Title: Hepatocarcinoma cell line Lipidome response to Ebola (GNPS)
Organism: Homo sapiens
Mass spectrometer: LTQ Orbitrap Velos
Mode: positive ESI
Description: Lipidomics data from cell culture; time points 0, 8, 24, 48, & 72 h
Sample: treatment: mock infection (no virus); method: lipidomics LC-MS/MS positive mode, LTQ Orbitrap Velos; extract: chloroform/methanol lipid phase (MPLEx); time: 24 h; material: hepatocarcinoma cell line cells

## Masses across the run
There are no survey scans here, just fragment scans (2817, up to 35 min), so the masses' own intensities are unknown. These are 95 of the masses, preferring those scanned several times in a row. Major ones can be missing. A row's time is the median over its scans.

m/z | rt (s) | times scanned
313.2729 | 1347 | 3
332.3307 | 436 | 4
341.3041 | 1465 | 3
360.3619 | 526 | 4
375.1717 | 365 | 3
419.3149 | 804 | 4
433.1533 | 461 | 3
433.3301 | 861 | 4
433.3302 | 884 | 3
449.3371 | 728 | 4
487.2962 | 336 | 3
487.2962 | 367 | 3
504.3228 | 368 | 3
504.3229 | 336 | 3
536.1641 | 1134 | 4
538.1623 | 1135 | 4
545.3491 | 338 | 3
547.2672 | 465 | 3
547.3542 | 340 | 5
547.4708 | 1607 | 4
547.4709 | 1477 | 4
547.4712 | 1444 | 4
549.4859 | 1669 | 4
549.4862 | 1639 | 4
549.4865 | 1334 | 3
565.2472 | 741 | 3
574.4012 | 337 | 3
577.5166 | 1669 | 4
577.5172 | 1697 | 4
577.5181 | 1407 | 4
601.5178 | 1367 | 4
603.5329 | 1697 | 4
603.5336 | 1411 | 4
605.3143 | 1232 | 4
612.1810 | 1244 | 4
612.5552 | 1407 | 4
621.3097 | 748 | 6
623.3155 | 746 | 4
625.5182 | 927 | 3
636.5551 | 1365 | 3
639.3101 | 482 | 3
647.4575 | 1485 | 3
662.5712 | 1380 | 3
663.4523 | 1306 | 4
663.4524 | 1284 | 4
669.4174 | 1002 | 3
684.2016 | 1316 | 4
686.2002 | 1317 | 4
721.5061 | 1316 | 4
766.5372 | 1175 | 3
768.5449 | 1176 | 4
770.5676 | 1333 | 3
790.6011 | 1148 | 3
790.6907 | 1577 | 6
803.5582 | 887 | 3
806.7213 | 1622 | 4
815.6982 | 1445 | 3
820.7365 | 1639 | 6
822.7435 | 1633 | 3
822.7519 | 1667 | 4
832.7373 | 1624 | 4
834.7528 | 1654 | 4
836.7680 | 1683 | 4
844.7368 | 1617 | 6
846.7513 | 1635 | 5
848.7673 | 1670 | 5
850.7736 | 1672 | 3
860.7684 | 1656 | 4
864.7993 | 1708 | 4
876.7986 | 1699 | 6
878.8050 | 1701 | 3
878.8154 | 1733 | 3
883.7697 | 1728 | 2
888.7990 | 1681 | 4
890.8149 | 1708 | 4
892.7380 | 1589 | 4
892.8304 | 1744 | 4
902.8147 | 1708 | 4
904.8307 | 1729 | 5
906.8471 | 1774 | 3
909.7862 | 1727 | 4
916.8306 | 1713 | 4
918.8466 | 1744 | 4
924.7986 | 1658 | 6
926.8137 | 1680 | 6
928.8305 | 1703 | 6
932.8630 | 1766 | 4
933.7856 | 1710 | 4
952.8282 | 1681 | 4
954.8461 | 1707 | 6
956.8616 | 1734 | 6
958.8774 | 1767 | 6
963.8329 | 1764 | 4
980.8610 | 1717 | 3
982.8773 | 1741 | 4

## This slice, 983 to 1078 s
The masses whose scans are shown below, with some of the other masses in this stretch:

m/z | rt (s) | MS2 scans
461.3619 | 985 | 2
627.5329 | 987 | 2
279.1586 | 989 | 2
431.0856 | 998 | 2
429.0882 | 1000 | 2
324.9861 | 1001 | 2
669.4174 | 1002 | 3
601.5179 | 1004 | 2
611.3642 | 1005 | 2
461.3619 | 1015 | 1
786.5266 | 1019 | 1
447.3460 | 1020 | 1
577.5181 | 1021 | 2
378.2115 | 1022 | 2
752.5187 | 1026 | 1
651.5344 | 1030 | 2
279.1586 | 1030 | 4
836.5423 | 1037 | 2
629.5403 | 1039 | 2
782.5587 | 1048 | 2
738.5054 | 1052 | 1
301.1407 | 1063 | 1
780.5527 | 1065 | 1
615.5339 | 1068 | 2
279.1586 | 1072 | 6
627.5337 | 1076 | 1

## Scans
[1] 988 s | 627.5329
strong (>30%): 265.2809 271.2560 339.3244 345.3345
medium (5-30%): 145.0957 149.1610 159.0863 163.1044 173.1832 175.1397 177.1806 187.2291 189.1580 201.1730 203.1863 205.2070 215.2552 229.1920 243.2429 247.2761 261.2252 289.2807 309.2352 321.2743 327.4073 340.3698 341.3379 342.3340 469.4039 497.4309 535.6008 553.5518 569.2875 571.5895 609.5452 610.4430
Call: Best ion formula, uncertain: C41H71O4+.

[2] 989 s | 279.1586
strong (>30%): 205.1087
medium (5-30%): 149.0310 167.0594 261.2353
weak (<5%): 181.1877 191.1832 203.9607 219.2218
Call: Ion formula C16H23O4+; adduct and structure open. A better scan would help confirm this. Some main peaks are unassigned, so the spectrum may be mixed.

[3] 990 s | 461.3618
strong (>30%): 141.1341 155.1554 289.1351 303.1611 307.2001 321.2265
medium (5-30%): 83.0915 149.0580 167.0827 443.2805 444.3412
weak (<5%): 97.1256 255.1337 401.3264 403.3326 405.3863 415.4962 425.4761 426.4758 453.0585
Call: Ion formula C29H49O4+; adduct and structure open. A better scan would help confirm this. Some main peaks are unassigned, so the spectrum may be mixed.

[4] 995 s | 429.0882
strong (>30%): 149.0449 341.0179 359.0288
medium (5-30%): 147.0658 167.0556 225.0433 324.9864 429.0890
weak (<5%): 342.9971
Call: Reads as siloxane background ion. (p = 0.95)

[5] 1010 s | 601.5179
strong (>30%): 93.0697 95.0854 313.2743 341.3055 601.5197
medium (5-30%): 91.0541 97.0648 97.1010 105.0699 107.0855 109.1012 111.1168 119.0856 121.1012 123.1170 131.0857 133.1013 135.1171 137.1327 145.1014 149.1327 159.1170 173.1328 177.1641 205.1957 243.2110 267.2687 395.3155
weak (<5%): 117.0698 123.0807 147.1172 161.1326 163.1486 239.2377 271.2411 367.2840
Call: Best ion formula, uncertain: C39H69O4+.
Peak formulas, by exact mass:
  m/z 91.0541 C7H7+
  m/z 93.0697 C7H9+
  m/z 95.0854 C7H11+
  m/z 97.0648 C6H9O+
  m/z 97.1010 C7H13+
  m/z 105.0699 C8H9+
  m/z 107.0855 C8H11+
  m/z 109.1012 C8H13+
  m/z 111.1168 C8H15+
  m/z 119.0856 C9H11+
  m/z 121.1012 C9H13+
  m/z 123.1170 C9H15+
  m/z 131.0857 C10H11+
  m/z 133.1013 C10H13+
  m/z 135.1171 C10H15+
  m/z 137.1327 C10H17+
  m/z 145.1014 C11H13+
  m/z 149.1327 C11H17+
  m/z 159.1170 C12H15+
  m/z 161.1326 C12H17+
  m/z 173.1328 C13H17+
  m/z 177.1641 C13H21+
  m/z 205.1957 C15H25+
  m/z 243.2110 C18H27+
  m/z 267.2687 C18H35O+
  m/z 313.2743 C19H37O3+
  m/z 341.3055 C21H41O3+
  m/z 367.2840 C22H39O4+
  m/z 395.3155 C24H43O4+
  m/z 601.5197 C39H69O4+ precursor

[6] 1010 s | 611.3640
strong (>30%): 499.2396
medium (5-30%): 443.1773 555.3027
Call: Best ion formula, uncertain: C40H52O3P+. (p = 0.66). Class: Benzene and substituted derivatives.
Peak formulas, by exact mass:
  m/z 443.1773 C28H28O3P+
  m/z 499.2396 C32H36O3P+
  m/z 555.3027 C36H44O3P+
Possible structures for C40H51O3P [M+H]+ (probability):
  CC(C)(C)c1ccc(OP(Oc2ccc(-c3ccccc3)cc2)Oc2ccc(C(C)(C)C)cc2C(C)(C)C)c(C(C)(C)C)c1 (in silico) (10%)
  none of these (90%)

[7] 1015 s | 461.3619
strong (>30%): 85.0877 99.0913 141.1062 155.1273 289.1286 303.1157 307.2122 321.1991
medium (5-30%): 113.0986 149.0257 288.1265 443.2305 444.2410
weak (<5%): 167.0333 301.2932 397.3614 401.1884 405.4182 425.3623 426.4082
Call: Best ion formula, uncertain: C29H49O4+. A better scan would help confirm this. Some main peaks are unassigned, so the spectrum may be mixed.

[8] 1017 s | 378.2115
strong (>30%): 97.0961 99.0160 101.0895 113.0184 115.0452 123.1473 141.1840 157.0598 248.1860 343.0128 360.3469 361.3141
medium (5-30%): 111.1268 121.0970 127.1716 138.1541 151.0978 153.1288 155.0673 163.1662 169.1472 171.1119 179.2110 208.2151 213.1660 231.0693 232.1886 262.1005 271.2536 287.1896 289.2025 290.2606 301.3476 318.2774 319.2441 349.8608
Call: By mass alone: 151.0978 C7H11N4+, 121.0970 C4H13N2O2+.

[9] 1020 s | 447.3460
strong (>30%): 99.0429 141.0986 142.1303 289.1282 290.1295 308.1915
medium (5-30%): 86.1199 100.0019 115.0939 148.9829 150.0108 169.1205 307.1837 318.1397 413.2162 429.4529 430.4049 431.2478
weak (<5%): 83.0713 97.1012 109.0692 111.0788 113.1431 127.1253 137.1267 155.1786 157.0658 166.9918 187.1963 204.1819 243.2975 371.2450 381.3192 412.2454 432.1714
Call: Best ion formula, uncertain: C28H47O4+. A better scan would help confirm this. Some main peaks are unassigned, so the spectrum may be mixed.

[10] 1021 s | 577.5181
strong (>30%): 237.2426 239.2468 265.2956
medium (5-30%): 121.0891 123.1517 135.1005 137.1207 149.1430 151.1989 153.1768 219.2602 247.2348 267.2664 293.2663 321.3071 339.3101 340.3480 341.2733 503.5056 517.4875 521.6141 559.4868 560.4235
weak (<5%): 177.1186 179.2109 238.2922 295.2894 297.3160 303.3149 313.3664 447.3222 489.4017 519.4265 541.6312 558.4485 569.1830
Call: Best ion formula, uncertain: C37H69O4+. A better scan would help confirm this. Some main peaks are unassigned, so the spectrum may be mixed.

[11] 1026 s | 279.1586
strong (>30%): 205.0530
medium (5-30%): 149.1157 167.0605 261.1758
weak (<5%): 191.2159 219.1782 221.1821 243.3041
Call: Ion formula C16H23O4+; adduct and structure open. A better scan would help confirm this. Some main peaks are unassigned, so the spectrum may be mixed.

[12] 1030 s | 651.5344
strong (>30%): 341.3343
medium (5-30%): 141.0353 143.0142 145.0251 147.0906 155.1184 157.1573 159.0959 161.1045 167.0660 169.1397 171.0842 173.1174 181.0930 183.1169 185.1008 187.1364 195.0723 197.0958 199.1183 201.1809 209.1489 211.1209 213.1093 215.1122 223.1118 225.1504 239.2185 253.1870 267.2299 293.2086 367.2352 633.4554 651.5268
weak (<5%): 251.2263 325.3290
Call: Ion formula C43H71O4+; adduct and structure open. A better scan would help confirm this. Some main peaks are unassigned, so the spectrum may be mixed.

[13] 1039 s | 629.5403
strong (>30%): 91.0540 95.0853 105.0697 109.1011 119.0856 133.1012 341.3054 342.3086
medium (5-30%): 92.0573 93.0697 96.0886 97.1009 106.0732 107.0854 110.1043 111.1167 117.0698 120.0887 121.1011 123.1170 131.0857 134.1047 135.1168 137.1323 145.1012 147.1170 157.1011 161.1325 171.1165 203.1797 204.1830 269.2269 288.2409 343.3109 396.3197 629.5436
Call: By mass alone: 171.1165 C13H15+, 161.1325 C12H17+, 157.1011 C12H13+, 147.1170 C11H15+, 145.1012 C11H13+, 137.1323 C10H17+, 135.1168 C10H15+, 133.1012 C10H13+, 131.0857 C10H11+, 123.1170 C9H15+, 121.1011 C9H13+, 119.0856 C9H11+, 117.0698 C9H9+, 111.1167 C8H15+, 109.1011 C8H13+, 107.0854 C8H11+, 105.0697 C8H9+, 97.1009 C7H13+, 95.0853 C7H11+, 93.0697 C7H9+, 91.0540 C7H7+. Often a marker: 91.0540 (benzyl or tropylium); isomers are possible.

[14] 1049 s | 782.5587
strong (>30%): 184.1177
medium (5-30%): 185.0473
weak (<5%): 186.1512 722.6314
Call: Best ion formula, uncertain: C44H79NO8P+. What was isolated is the M+2 isotope of that ion.

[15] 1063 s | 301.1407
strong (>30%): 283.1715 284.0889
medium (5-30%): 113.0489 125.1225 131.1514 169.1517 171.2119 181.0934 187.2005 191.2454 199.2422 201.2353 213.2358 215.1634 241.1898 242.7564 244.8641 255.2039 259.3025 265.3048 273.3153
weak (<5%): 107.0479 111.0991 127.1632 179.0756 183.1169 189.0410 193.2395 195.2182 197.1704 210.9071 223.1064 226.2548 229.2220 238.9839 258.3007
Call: Ion formula C16H22NaO4+; adduct and structure open. Another ion of the same compound would help confirm this. Some main peaks are unassigned, so the spectrum may be mixed.

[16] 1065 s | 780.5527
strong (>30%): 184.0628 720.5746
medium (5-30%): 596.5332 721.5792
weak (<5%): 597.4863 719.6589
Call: Best ion formula, uncertain: C44H79NO8P+. A better scan would help confirm this. Some main peaks are unassigned, so the spectrum may be mixed.

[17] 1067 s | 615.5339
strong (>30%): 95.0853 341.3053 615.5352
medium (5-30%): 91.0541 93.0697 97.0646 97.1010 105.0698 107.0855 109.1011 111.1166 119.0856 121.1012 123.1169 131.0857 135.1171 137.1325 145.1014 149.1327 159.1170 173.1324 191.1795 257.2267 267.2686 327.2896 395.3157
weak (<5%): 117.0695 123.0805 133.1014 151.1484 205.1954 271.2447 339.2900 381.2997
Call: Best ion formula, uncertain: C40H71O4+. (p = 0.87).
Peak formulas, by exact mass:
  m/z 91.0541 C7H7+
  m/z 93.0697 C7H9+
  m/z 95.0853 C7H11+
  m/z 97.0646 C6H9O+
  m/z 97.1010 C7H13+
  m/z 105.0698 C8H9+
  m/z 107.0855 C8H11+
  m/z 109.1011 C8H13+
  m/z 111.1166 C8H15+
  m/z 119.0856 C9H11+
  m/z 121.1012 C9H13+
  m/z 123.1169 C9H15+
  m/z 131.0857 C10H11+
  m/z 133.1014 C10H13+
  m/z 135.1171 C10H15+
  m/z 137.1325 C10H17+
  m/z 145.1014 C11H13+
  m/z 149.1327 C11H17+
  m/z 159.1170 C12H15+
  m/z 173.1324 C13H17+
  m/z 191.1795 C14H23+
  m/z 257.2267 C19H29+
  m/z 267.2686 C18H35O+
  m/z 327.2896 C20H39O3+
  m/z 341.3053 C21H41O3+
  m/z 395.3157 C24H43O4+
  m/z 615.5352 C40H71O4+ precursor

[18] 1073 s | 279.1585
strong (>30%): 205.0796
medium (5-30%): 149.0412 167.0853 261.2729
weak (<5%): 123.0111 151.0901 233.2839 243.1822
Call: Ion formula C16H23O4+; adduct and structure open. A better scan would help confirm this. Some main peaks are unassigned, so the spectrum may be mixed.

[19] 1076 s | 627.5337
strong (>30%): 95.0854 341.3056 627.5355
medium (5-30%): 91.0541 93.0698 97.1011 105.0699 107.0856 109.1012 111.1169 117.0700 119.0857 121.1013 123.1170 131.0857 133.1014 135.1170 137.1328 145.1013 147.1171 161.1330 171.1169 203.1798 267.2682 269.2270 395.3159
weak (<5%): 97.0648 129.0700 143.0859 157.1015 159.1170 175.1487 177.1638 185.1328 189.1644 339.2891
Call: Best ion formula, uncertain: C41H71O4+.
Peak formulas, by exact mass:
  m/z 91.0541 C7H7+
  m/z 93.0698 C7H9+
  m/z 95.0854 C7H11+
  m/z 97.0648 C6H9O+
  m/z 97.1011 C7H13+
  m/z 105.0699 C8H9+
  m/z 107.0856 C8H11+
  m/z 109.1012 C8H13+
  m/z 111.1169 C8H15+
  m/z 117.0700 C9H9+
  m/z 119.0857 C9H11+
  m/z 121.1013 C9H13+
  m/z 123.1170 C9H15+
  m/z 129.0700 C10H9+
  m/z 131.0857 C10H11+
  m/z 133.1014 C10H13+
  m/z 135.1170 C10H15+
  m/z 137.1328 C10H17+
  m/z 143.0859 C11H11+
  m/z 145.1013 C11H13+
  m/z 147.1171 C11H15+
  m/z 157.1015 C12H13+
  m/z 161.1330 C12H17+
  m/z 171.1169 C13H15+
  m/z 175.1487 C13H19+
  m/z 185.1328 C14H17+
  m/z 203.1798 C15H23+
  m/z 267.2682 C18H35O+
  m/z 269.2270 C20H29+
  m/z 341.3056 C21H41O3+
  m/z 395.3159 C24H43O4+
  m/z 627.5355 C41H71O4+ precursor

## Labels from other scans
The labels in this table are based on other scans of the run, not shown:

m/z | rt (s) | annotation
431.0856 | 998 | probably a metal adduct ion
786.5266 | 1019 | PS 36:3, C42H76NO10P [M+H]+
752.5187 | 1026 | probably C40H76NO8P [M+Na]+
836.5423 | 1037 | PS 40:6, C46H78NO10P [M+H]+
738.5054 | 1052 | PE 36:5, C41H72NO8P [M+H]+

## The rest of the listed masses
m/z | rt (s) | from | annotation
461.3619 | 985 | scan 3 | probably C29H49O4+ (the spectrum may be mixed)
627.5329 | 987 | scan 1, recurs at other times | tentatively C41H71O4+ (perhaps background, or a peak's tail)
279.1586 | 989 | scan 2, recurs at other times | probably C16H23O4+ (the spectrum may be mixed) (perhaps background, or a peak's tail)
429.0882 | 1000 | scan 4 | probably a siloxane background ion
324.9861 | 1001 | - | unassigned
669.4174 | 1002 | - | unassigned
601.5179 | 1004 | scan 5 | tentatively C39H69O4+
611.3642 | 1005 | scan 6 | tentatively C40H52O3P+
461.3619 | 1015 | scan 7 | tentatively C29H49O4+ (the spectrum may be mixed)
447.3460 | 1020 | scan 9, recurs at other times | tentatively C28H47O4+ (the spectrum may be mixed) (perhaps background, or a peak's tail)
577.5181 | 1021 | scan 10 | tentatively C37H69O4+ (the spectrum may be mixed)
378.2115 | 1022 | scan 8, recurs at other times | unassigned (perhaps background, or a peak's tail)
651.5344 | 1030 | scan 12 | probably C43H71O4+ (the spectrum may be mixed)
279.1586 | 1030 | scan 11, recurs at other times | probably C16H23O4+ (the spectrum may be mixed) (perhaps background, or a peak's tail)
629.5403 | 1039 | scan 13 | unassigned
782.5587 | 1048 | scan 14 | perhaps an isotope peak of C44H79NO8P+
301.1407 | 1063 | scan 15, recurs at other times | probably C16H22NaO4+ (the spectrum may be mixed) (perhaps background, or a peak's tail)
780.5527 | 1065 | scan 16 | tentatively C44H79NO8P+ (the spectrum may be mixed)
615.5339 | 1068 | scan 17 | tentatively C40H71O4+
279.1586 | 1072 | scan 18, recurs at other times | probably C16H23O4+ (the spectrum may be mixed) (perhaps background, or a peak's tail)
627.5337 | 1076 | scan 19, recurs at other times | tentatively C41H71O4+ (perhaps background, or a peak's tail)